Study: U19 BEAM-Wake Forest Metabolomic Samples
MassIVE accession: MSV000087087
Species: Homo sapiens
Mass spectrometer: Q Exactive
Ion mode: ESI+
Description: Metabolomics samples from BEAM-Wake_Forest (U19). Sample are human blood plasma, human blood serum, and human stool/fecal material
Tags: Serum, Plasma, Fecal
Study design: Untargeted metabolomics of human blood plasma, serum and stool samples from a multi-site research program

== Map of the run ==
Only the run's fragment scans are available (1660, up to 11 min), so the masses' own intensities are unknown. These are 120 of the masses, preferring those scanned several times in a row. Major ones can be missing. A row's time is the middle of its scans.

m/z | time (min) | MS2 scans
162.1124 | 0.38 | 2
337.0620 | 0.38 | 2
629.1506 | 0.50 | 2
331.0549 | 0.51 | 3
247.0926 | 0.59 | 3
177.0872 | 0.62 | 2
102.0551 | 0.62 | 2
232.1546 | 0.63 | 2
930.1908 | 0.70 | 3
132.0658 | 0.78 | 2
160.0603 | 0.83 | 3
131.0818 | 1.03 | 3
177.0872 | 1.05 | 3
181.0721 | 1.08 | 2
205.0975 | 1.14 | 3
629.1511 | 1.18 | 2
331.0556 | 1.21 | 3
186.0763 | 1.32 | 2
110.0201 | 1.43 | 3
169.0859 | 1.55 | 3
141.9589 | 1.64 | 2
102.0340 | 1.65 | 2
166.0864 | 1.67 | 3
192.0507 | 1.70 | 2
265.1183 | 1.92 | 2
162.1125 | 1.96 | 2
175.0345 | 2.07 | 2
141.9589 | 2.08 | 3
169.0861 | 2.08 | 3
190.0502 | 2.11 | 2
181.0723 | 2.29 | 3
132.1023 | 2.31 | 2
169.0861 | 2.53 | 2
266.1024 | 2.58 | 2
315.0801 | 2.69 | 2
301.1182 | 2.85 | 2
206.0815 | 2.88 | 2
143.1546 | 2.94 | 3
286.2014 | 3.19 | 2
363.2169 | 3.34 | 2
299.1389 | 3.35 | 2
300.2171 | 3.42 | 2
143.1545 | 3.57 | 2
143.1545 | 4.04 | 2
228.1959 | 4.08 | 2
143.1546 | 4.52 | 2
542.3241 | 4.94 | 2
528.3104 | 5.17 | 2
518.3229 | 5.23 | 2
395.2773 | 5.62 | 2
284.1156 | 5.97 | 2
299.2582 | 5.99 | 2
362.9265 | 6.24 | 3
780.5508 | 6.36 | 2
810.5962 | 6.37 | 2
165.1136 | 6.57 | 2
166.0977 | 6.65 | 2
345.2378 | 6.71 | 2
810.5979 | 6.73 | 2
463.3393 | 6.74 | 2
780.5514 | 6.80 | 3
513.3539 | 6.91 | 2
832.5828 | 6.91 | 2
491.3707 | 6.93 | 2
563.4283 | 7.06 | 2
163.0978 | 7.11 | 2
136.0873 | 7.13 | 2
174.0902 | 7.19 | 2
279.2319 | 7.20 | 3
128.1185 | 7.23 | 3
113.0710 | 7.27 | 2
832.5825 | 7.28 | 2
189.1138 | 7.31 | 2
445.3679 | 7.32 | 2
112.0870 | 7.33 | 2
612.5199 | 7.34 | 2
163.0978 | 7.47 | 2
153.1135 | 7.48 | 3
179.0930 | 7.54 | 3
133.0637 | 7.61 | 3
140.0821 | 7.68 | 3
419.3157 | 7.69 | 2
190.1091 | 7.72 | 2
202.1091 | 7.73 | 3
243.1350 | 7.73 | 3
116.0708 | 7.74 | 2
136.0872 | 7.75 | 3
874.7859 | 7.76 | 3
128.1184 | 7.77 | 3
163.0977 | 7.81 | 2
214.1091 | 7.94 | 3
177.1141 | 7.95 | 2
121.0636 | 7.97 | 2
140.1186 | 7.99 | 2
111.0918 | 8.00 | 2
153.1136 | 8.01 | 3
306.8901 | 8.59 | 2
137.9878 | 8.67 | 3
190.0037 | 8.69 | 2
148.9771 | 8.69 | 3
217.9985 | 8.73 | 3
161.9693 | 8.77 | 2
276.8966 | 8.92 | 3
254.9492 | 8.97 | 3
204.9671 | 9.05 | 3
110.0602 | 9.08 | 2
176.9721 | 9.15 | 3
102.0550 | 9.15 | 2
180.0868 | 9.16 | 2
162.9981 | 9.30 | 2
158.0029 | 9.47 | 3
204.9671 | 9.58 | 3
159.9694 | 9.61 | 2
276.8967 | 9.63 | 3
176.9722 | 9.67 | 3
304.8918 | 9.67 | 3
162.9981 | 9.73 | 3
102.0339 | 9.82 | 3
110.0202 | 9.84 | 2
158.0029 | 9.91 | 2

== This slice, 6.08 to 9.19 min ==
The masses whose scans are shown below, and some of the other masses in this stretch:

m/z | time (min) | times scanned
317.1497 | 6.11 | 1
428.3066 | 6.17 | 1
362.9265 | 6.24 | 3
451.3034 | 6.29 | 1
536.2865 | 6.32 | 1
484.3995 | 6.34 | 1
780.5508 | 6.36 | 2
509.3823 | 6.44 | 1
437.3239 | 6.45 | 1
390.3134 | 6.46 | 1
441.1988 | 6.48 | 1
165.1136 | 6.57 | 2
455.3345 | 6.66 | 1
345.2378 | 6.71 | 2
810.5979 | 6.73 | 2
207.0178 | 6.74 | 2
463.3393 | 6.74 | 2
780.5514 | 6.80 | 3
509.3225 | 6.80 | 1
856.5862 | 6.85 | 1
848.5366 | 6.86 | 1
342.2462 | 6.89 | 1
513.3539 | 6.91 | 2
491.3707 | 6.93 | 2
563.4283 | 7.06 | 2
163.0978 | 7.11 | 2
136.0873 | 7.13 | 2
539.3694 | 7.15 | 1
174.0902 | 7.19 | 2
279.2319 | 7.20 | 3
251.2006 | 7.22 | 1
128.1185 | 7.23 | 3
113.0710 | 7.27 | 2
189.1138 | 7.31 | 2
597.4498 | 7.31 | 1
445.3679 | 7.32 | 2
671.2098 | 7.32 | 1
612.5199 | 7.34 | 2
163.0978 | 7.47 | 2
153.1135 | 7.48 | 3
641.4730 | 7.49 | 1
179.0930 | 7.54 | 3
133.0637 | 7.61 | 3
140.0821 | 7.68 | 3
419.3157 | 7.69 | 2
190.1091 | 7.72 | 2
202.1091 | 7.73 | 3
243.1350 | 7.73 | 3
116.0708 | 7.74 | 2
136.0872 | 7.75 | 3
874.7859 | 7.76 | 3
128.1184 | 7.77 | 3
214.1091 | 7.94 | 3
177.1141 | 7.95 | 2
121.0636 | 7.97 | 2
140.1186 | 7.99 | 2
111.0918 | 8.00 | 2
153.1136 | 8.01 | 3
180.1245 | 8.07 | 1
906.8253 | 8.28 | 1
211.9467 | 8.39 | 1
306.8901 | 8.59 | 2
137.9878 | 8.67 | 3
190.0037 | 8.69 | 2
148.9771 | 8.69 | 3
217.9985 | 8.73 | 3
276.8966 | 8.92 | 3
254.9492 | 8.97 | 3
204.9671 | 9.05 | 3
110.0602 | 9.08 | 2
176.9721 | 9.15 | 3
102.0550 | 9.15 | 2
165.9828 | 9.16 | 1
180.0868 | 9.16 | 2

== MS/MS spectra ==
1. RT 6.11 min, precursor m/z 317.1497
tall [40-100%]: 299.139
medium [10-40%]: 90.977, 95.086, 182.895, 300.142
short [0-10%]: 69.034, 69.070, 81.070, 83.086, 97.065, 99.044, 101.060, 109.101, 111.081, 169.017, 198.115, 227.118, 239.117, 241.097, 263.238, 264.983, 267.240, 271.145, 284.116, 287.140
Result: Ion C17H21N2O4+, likely [M+H]+ of C17H20N2O4; structure open. This scan alone may not settle the call.
Peaks:
- 69.034 C4H5O+
- 69.070 C5H9+
- 81.070 C6H9+
- 83.086 C6H11+
- 95.086 C7H11+
- 97.065 C6H9O+
- 99.044 C5H7O2+
- 101.060 C5H9O2+
- 109.101 C8H13+
- 111.081 C7H11O+
- 227.118 C14H15N2O+
- 239.117 C15H15N2O+
- 241.097 C14H13N2O2+
- 271.145 C16H19N2O2+
- 287.140 C16H19N2O3+
- 299.139 C17H19N2O3+

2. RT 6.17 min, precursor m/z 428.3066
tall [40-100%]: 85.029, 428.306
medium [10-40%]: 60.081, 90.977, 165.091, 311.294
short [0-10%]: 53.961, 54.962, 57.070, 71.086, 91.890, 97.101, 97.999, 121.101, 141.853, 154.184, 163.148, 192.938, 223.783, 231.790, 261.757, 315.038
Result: Low-mass fragments fit 165.091 C10H13O2+, 163.148 C12H19+, 121.101 C9H13+, 97.101 C7H13+, 85.029 C4H5O2+, 71.086 C5H11+, 60.081 C3H10N+.

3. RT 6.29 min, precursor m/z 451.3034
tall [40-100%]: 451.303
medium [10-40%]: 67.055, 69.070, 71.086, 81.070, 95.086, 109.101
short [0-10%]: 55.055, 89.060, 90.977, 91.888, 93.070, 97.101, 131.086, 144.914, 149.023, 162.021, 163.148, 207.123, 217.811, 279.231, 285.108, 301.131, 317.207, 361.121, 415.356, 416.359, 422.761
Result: Best ion formula, uncertain: C24H44NaO6+. This scan alone may not settle the call.
Peaks:
- 55.055 C4H7+
- 67.055 C5H7+
- 69.070 C5H9+
- 71.086 C5H11+
- 81.070 C6H9+
- 93.070 C7H9+
- 95.086 C7H11+
- 97.101 C7H13+
- 109.101 C8H13+
- 131.086 C10H11+
- 149.023 C8H5O3+
- 163.148 C12H19+
- 207.123 C9H19O5+
- 279.231 C18H31O2+
- 451.303 C24H44NaO6+ precursor

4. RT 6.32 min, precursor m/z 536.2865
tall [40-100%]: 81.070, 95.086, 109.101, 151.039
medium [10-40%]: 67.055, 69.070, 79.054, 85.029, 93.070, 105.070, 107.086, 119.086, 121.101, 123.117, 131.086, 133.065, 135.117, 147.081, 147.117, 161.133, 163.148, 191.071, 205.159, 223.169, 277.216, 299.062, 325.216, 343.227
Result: Ion C28H42NO9+, likely [M+NH4]+ of C28H38O9; structure open.
Peaks:
- 67.055 C5H7+
- 69.070 C5H9+
- 79.054 C6H7+
- 81.070 C6H9+
- 85.029 C4H5O2+
- 93.070 C7H9+
- 95.086 C7H11+
- 105.070 C8H9+
- 107.086 C8H11+
- 109.101 C8H13+
- 119.086 C9H11+
- 121.101 C9H13+
- 123.117 C9H15+
- 131.086 C10H11+
- 133.065 C9H9O+
- 135.117 C10H15+
- 147.081 C10H11O+
- 147.117 C11H15+
- 151.039 C8H7O3+
- 161.133 C12H17+
- 163.148 C12H19+
- 191.071 C11H11O3+
- 205.159 C14H21O+
- 223.169 C14H23O2+
- 277.216 C18H29O2+
- 325.216 C22H29O2+
- 343.227 C22H31O3+

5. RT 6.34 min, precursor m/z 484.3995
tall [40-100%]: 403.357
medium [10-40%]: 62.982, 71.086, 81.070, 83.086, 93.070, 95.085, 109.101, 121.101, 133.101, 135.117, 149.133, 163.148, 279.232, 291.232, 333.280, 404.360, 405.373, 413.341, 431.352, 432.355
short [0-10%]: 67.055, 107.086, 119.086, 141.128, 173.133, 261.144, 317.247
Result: Ion C28H54NO5+, likely [M+NH4]+ of C28H50O5; structure open.
Peaks:
- 67.055 C5H7+
- 71.086 C5H11+
- 81.070 C6H9+
- 83.086 C6H11+
- 93.070 C7H9+
- 95.085 C7H11+
- 107.086 C8H11+
- 109.101 C8H13+
- 119.086 C9H11+
- 121.101 C9H13+
- 133.101 C10H13+
- 135.117 C10H15+
- 141.128 C9H17O+
- 149.133 C11H17+
- 163.148 C12H19+
- 173.133 C13H17+
- 279.232 C18H31O2+
- 403.357 C27H47O2+
- 405.373 C27H49O2+
- 413.341 C28H45O2+
- 431.352 C28H47O3+

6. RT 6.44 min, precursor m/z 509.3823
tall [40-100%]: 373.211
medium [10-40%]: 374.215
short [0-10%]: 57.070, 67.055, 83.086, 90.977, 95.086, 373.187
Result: Best ion formula, uncertain: C28H54NaO6+. Another ion of the same compound would help confirm this. Much of the strong signal is not assigned to this ion.

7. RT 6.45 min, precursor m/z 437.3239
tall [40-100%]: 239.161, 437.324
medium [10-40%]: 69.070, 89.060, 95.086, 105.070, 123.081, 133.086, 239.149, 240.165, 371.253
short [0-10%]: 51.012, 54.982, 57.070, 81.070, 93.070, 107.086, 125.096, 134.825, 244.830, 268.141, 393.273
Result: Low-mass fragments fit 133.086 C6H13O3+, 125.096 C8H13O+, 123.081 C8H11O+, 107.086 C8H11+, 105.070 C8H9+, 95.086 C7H11+, 93.070 C7H9+, 89.060 C4H9O2+, 81.070 C6H9+, 69.070 C5H9+, 57.070 C4H9+.

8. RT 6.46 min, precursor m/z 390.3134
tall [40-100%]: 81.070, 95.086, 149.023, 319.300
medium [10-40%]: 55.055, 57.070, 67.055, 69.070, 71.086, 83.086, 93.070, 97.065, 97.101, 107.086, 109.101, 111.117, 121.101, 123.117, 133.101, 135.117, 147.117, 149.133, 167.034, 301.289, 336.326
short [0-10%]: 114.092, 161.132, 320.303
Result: Low-mass fragments fit 161.132 C12H17+, 149.133 C11H17+, 147.117 C11H15+, 135.117 C10H15+, 133.101 C10H13+, 123.117 C9H15+, 121.101 C9H13+, 114.092 C6H12NO+, 111.117 C8H15+, 109.101 C8H13+, 107.086 C8H11+, 97.101 C7H13+, 97.065 C6H9O+, 95.086 C7H11+, 93.070 C7H9+, 83.086 C6H11+, 81.070 C6H9+, 71.086 C5H11+, 69.070 C5H9+, 67.055 C5H7+, 57.070 C4H9+, 55.055 C4H7+.

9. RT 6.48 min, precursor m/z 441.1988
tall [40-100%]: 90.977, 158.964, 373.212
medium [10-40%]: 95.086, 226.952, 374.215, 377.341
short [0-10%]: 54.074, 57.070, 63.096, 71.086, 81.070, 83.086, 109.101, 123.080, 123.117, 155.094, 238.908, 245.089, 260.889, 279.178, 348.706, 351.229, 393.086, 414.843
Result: Low-mass fragments fit 123.117 C9H15+, 123.080 C8H11O+, 109.101 C8H13+, 95.086 C7H11+, 83.086 C6H11+, 81.070 C6H9+, 71.086 C5H11+, 57.070 C4H9+.

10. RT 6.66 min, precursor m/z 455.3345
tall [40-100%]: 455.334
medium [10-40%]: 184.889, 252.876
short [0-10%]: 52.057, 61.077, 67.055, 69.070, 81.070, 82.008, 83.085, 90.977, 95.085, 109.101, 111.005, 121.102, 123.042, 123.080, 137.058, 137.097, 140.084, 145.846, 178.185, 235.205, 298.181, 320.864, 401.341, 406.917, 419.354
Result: Best ion formula, uncertain: C24H48NaO6+. This scan alone may not settle the call.

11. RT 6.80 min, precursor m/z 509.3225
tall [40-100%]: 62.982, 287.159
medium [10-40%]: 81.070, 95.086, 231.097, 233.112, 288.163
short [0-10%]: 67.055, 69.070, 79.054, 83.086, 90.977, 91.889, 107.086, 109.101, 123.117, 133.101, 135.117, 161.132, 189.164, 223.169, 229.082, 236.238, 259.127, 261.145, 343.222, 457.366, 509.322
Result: Low-mass fragments fit 161.132 C12H17+, 135.117 C10H15+, 133.101 C10H13+, 123.117 C9H15+, 109.101 C8H13+, 95.086 C7H11+, 83.086 C6H11+, 81.070 C6H9+, 67.055 C5H7+.

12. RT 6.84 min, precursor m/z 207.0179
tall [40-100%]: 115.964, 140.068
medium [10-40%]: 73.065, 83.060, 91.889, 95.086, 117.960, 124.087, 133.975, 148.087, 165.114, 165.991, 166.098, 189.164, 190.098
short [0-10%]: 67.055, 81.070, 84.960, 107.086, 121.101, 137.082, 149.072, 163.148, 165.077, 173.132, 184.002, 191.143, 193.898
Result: Low-mass fragments fit 83.060 C4H7N2+.

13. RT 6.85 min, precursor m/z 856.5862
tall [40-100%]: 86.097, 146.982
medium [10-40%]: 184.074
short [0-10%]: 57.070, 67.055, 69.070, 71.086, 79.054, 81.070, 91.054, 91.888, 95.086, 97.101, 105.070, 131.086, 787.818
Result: Likely the lipid PC 40:6 (C48H84NO8P, [M+Na]+).
Peaks:
- 57.070 C4H9+
- 67.055 C5H7+
- 69.070 C5H9+
- 71.086 C5H11+
- 79.054 C6H7+
- 81.070 C6H9+
- 86.097 C5H12N+
- 91.054 C7H7+
- 95.086 C7H11+
- 97.101 C7H13+
- 105.070 C8H9+
- 131.086 C10H11+
- 146.982 C2H5NaO4P+

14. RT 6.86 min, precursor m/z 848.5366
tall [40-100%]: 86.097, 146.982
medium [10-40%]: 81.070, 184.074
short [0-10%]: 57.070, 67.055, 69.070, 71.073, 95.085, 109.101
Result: Low-mass fragments fit 109.101 C8H13+, 95.085 C7H11+, 86.097 C5H12N+, 81.070 C6H9+, 67.055 C5H7+, 57.070 C4H9+.

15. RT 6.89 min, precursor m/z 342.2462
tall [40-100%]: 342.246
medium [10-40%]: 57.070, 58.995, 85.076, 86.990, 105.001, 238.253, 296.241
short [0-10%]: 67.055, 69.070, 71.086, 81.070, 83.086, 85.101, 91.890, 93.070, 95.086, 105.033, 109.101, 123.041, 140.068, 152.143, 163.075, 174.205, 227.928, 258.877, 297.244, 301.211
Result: Ion C19H36NO2S+, likely [M+H]+ of C19H35NO2S; structure open.
Structure candidates for C19H35NO2S [M+H]+, most likely first:
- 0.15 CCCCCCCCCCCCCCCC1=NC(C(=O)O)CS1 (in silico)
- 0.03 CCCCCCCC(CCCCCCC)C1=NC(C(=O)O)CS1 (in silico)
- 0.82 something else
Peaks:
- 57.070 C4H9+
- 58.995 C2H3S+
- 67.055 C5H7+
- 69.070 C5H9+
- 71.086 C5H11+
- 81.070 C6H9+
- 83.086 C6H11+
- 85.101 C6H13+
- 86.990 C3H3OS+
- 93.070 C7H9+
- 95.086 C7H11+
- 105.001 C3H5O2S+
- 105.033 C7H5O+
- 109.101 C8H13+
- 152.143 C10H18N+
- 163.075 C10H11O2+
- 238.253 C16H32N+
- 296.241 C18H34NS+
- 342.246 C19H36NO2S+ precursor

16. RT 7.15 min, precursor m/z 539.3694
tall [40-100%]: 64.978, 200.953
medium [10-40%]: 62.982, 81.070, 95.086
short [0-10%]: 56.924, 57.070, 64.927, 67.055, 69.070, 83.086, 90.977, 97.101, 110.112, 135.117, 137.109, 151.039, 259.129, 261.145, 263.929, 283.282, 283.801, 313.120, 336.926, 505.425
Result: Low-mass fragments fit 135.117 C10H15+, 97.101 C7H13+, 95.086 C7H11+, 83.086 C6H11+, 81.070 C6H9+, 67.055 C5H7+, 57.070 C4H9+.

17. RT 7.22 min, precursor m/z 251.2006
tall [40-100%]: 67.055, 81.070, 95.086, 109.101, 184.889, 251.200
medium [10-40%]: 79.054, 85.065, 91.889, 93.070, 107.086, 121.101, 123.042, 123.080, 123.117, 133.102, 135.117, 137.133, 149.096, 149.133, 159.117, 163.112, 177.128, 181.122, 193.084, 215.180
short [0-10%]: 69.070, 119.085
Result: Ion formula C16H27O2+; adduct and structure open. Likely class: Fatty Acyls.
Peaks:
- 67.055 C5H7+
- 69.070 C5H9+
- 79.054 C6H7+
- 81.070 C6H9+
- 85.065 C5H9O+
- 93.070 C7H9+
- 95.086 C7H11+
- 107.086 C8H11+
- 109.101 C8H13+
- 119.085 C9H11+
- 121.101 C9H13+
- 123.080 C8H11O+
- 123.117 C9H15+
- 133.102 C10H13+
- 135.117 C10H15+
- 137.133 C10H17+
- 149.096 C10H13O+
- 149.133 C11H17+
- 163.112 C11H15O+
- 177.128 C12H17O+
- 181.122 C11H17O2+
- 215.180 C16H23+
- 251.200 C16H27O2+ precursor

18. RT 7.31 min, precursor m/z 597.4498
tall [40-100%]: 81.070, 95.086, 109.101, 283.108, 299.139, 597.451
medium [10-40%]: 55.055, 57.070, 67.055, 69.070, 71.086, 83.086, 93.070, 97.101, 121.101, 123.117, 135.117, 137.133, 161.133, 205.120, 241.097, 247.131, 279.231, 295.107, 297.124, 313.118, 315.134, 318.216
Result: Low-mass fragments fit 161.133 C12H17+, 137.133 C10H17+, 135.117 C10H15+, 123.117 C9H15+, 121.101 C9H13+, 109.101 C8H13+, 97.101 C7H13+, 95.086 C7H11+, 93.070 C7H9+, 83.086 C6H11+, 81.070 C6H9+, 71.086 C5H11+, 69.070 C5H9+, 67.055 C5H7+, 57.070 C4H9+, 55.055 C4H7+.

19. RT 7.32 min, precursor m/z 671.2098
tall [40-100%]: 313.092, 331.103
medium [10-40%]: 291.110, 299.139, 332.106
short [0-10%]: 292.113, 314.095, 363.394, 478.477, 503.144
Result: Tentative formulas, best first: C27H40N2NaO14S+ 0.12.

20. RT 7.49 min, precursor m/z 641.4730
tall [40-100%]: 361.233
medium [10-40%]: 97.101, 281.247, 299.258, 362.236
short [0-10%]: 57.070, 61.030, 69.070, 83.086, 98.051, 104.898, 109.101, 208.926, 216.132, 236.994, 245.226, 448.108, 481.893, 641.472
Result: Tentative formulas, best first: C35H65N2O8+ 0.13. Low-mass fragments fit 109.101 C8H13+, 97.101 C7H13+, 83.086 C6H11+, 69.070 C5H9+, 57.070 C4H9+.

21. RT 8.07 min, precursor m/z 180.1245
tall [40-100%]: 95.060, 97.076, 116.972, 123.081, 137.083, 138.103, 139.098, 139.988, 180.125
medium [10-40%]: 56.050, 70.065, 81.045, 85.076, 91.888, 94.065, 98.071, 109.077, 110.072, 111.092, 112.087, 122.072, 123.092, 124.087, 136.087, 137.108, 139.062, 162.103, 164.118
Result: Best ion formula, uncertain: C8H14N5+.
Peaks:
- 56.050 C3H6N+
- 70.065 C4H8N+
- 81.045 C4H5N2+
- 85.076 C4H9N2+
- 94.065 C6H8N+
- 95.060 C5H7N2+
- 97.076 C5H9N2+
- 98.071 C4H8N3+
- 109.077 C6H9N2+
- 110.072 C5H8N3+
- 111.092 C6H11N2+
- 112.087 C5H10N3+
- 122.072 C6H8N3+
- 123.092 C7H11N2+
- 124.087 C6H10N3+
- 136.087 C7H10N3+
- 137.083 C6H9N4+
- 138.103 C7H12N3+
- 139.098 C6H11N4+
- 180.125 C8H14N5+ precursor

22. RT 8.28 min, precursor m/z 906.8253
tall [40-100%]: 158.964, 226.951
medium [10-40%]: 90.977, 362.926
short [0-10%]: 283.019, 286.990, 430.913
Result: Likely salt cluster ion. This scan alone may not settle the call.

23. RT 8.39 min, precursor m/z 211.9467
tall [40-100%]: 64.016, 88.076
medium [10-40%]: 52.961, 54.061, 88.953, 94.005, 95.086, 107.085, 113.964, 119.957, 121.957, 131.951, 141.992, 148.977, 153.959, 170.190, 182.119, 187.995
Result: Unassigned.

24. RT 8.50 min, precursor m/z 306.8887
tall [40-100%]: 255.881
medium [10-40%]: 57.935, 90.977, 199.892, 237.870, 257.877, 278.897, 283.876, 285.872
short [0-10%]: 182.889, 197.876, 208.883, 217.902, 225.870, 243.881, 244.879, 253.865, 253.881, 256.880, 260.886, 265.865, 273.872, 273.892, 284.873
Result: Likely inorganic or metal-containing ion.

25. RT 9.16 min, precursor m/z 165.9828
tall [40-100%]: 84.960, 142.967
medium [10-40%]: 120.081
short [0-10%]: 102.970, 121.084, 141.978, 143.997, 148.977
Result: Likely inorganic or metal-containing ion.

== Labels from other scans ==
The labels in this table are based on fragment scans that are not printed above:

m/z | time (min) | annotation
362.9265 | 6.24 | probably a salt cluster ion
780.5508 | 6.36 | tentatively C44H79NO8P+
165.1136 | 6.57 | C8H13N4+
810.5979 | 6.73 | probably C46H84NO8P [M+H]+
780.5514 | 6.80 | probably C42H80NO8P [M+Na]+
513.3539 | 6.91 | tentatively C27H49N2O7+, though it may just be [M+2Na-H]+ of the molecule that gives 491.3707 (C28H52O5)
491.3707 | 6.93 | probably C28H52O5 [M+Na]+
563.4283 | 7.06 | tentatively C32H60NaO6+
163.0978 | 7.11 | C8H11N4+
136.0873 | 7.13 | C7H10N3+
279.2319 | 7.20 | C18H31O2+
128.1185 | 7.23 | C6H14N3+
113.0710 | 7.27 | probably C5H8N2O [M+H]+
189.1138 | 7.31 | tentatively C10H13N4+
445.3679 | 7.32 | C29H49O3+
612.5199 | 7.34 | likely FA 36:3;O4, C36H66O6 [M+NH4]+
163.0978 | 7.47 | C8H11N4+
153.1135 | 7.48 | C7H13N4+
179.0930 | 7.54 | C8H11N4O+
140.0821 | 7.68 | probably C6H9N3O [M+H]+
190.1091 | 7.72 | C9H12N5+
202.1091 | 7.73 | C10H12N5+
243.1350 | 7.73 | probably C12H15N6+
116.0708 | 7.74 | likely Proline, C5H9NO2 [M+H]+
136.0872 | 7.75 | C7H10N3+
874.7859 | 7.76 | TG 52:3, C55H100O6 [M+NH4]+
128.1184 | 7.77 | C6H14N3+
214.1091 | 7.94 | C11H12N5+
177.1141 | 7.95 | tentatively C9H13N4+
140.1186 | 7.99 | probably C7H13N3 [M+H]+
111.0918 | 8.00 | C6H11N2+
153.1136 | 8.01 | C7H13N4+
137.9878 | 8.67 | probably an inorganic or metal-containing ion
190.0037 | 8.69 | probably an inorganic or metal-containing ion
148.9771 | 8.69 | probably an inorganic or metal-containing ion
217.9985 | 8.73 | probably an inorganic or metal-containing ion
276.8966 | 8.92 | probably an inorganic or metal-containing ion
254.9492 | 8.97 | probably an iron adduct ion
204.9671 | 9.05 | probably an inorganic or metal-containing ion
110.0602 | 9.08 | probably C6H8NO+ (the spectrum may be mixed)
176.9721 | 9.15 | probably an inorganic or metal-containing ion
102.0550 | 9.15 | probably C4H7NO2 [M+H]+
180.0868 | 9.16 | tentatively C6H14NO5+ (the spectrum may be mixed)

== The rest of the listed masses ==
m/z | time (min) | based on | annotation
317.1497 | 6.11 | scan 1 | probably C17H20N2O4 [M+H]+
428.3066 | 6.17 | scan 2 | unknown
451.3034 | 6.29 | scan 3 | tentatively C24H44NaO6+
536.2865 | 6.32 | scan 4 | probably C28H38O9 [M+NH4]+
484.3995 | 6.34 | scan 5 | probably C28H50O5 [M+NH4]+
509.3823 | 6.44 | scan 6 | tentatively C28H54NaO6+ (the spectrum may be mixed)
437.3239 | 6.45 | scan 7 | unknown
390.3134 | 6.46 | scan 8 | unknown
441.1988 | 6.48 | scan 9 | unknown
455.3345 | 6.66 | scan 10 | tentatively C24H48NaO6+
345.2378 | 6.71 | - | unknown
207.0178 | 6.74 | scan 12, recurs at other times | unknown (perhaps background, or a peak's tail)
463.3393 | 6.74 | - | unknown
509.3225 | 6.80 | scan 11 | unknown
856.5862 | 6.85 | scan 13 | likely PC 40:6, C48H84NO8P [M+Na]+
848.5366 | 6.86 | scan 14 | unknown
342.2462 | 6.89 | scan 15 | probably C19H35NO2S [M+H]+
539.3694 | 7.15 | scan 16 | unknown
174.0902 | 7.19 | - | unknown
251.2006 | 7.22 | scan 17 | C16H27O2+
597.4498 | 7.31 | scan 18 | unknown
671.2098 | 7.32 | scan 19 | unknown
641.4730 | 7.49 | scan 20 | unknown
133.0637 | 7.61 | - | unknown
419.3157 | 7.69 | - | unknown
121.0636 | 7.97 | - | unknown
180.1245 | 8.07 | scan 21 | tentatively C8H14N5+
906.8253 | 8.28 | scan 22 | probably a salt cluster ion
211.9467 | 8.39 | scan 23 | unknown
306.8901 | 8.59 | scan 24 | probably an inorganic or metal-containing ion
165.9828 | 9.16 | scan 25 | probably an inorganic or metal-containing ion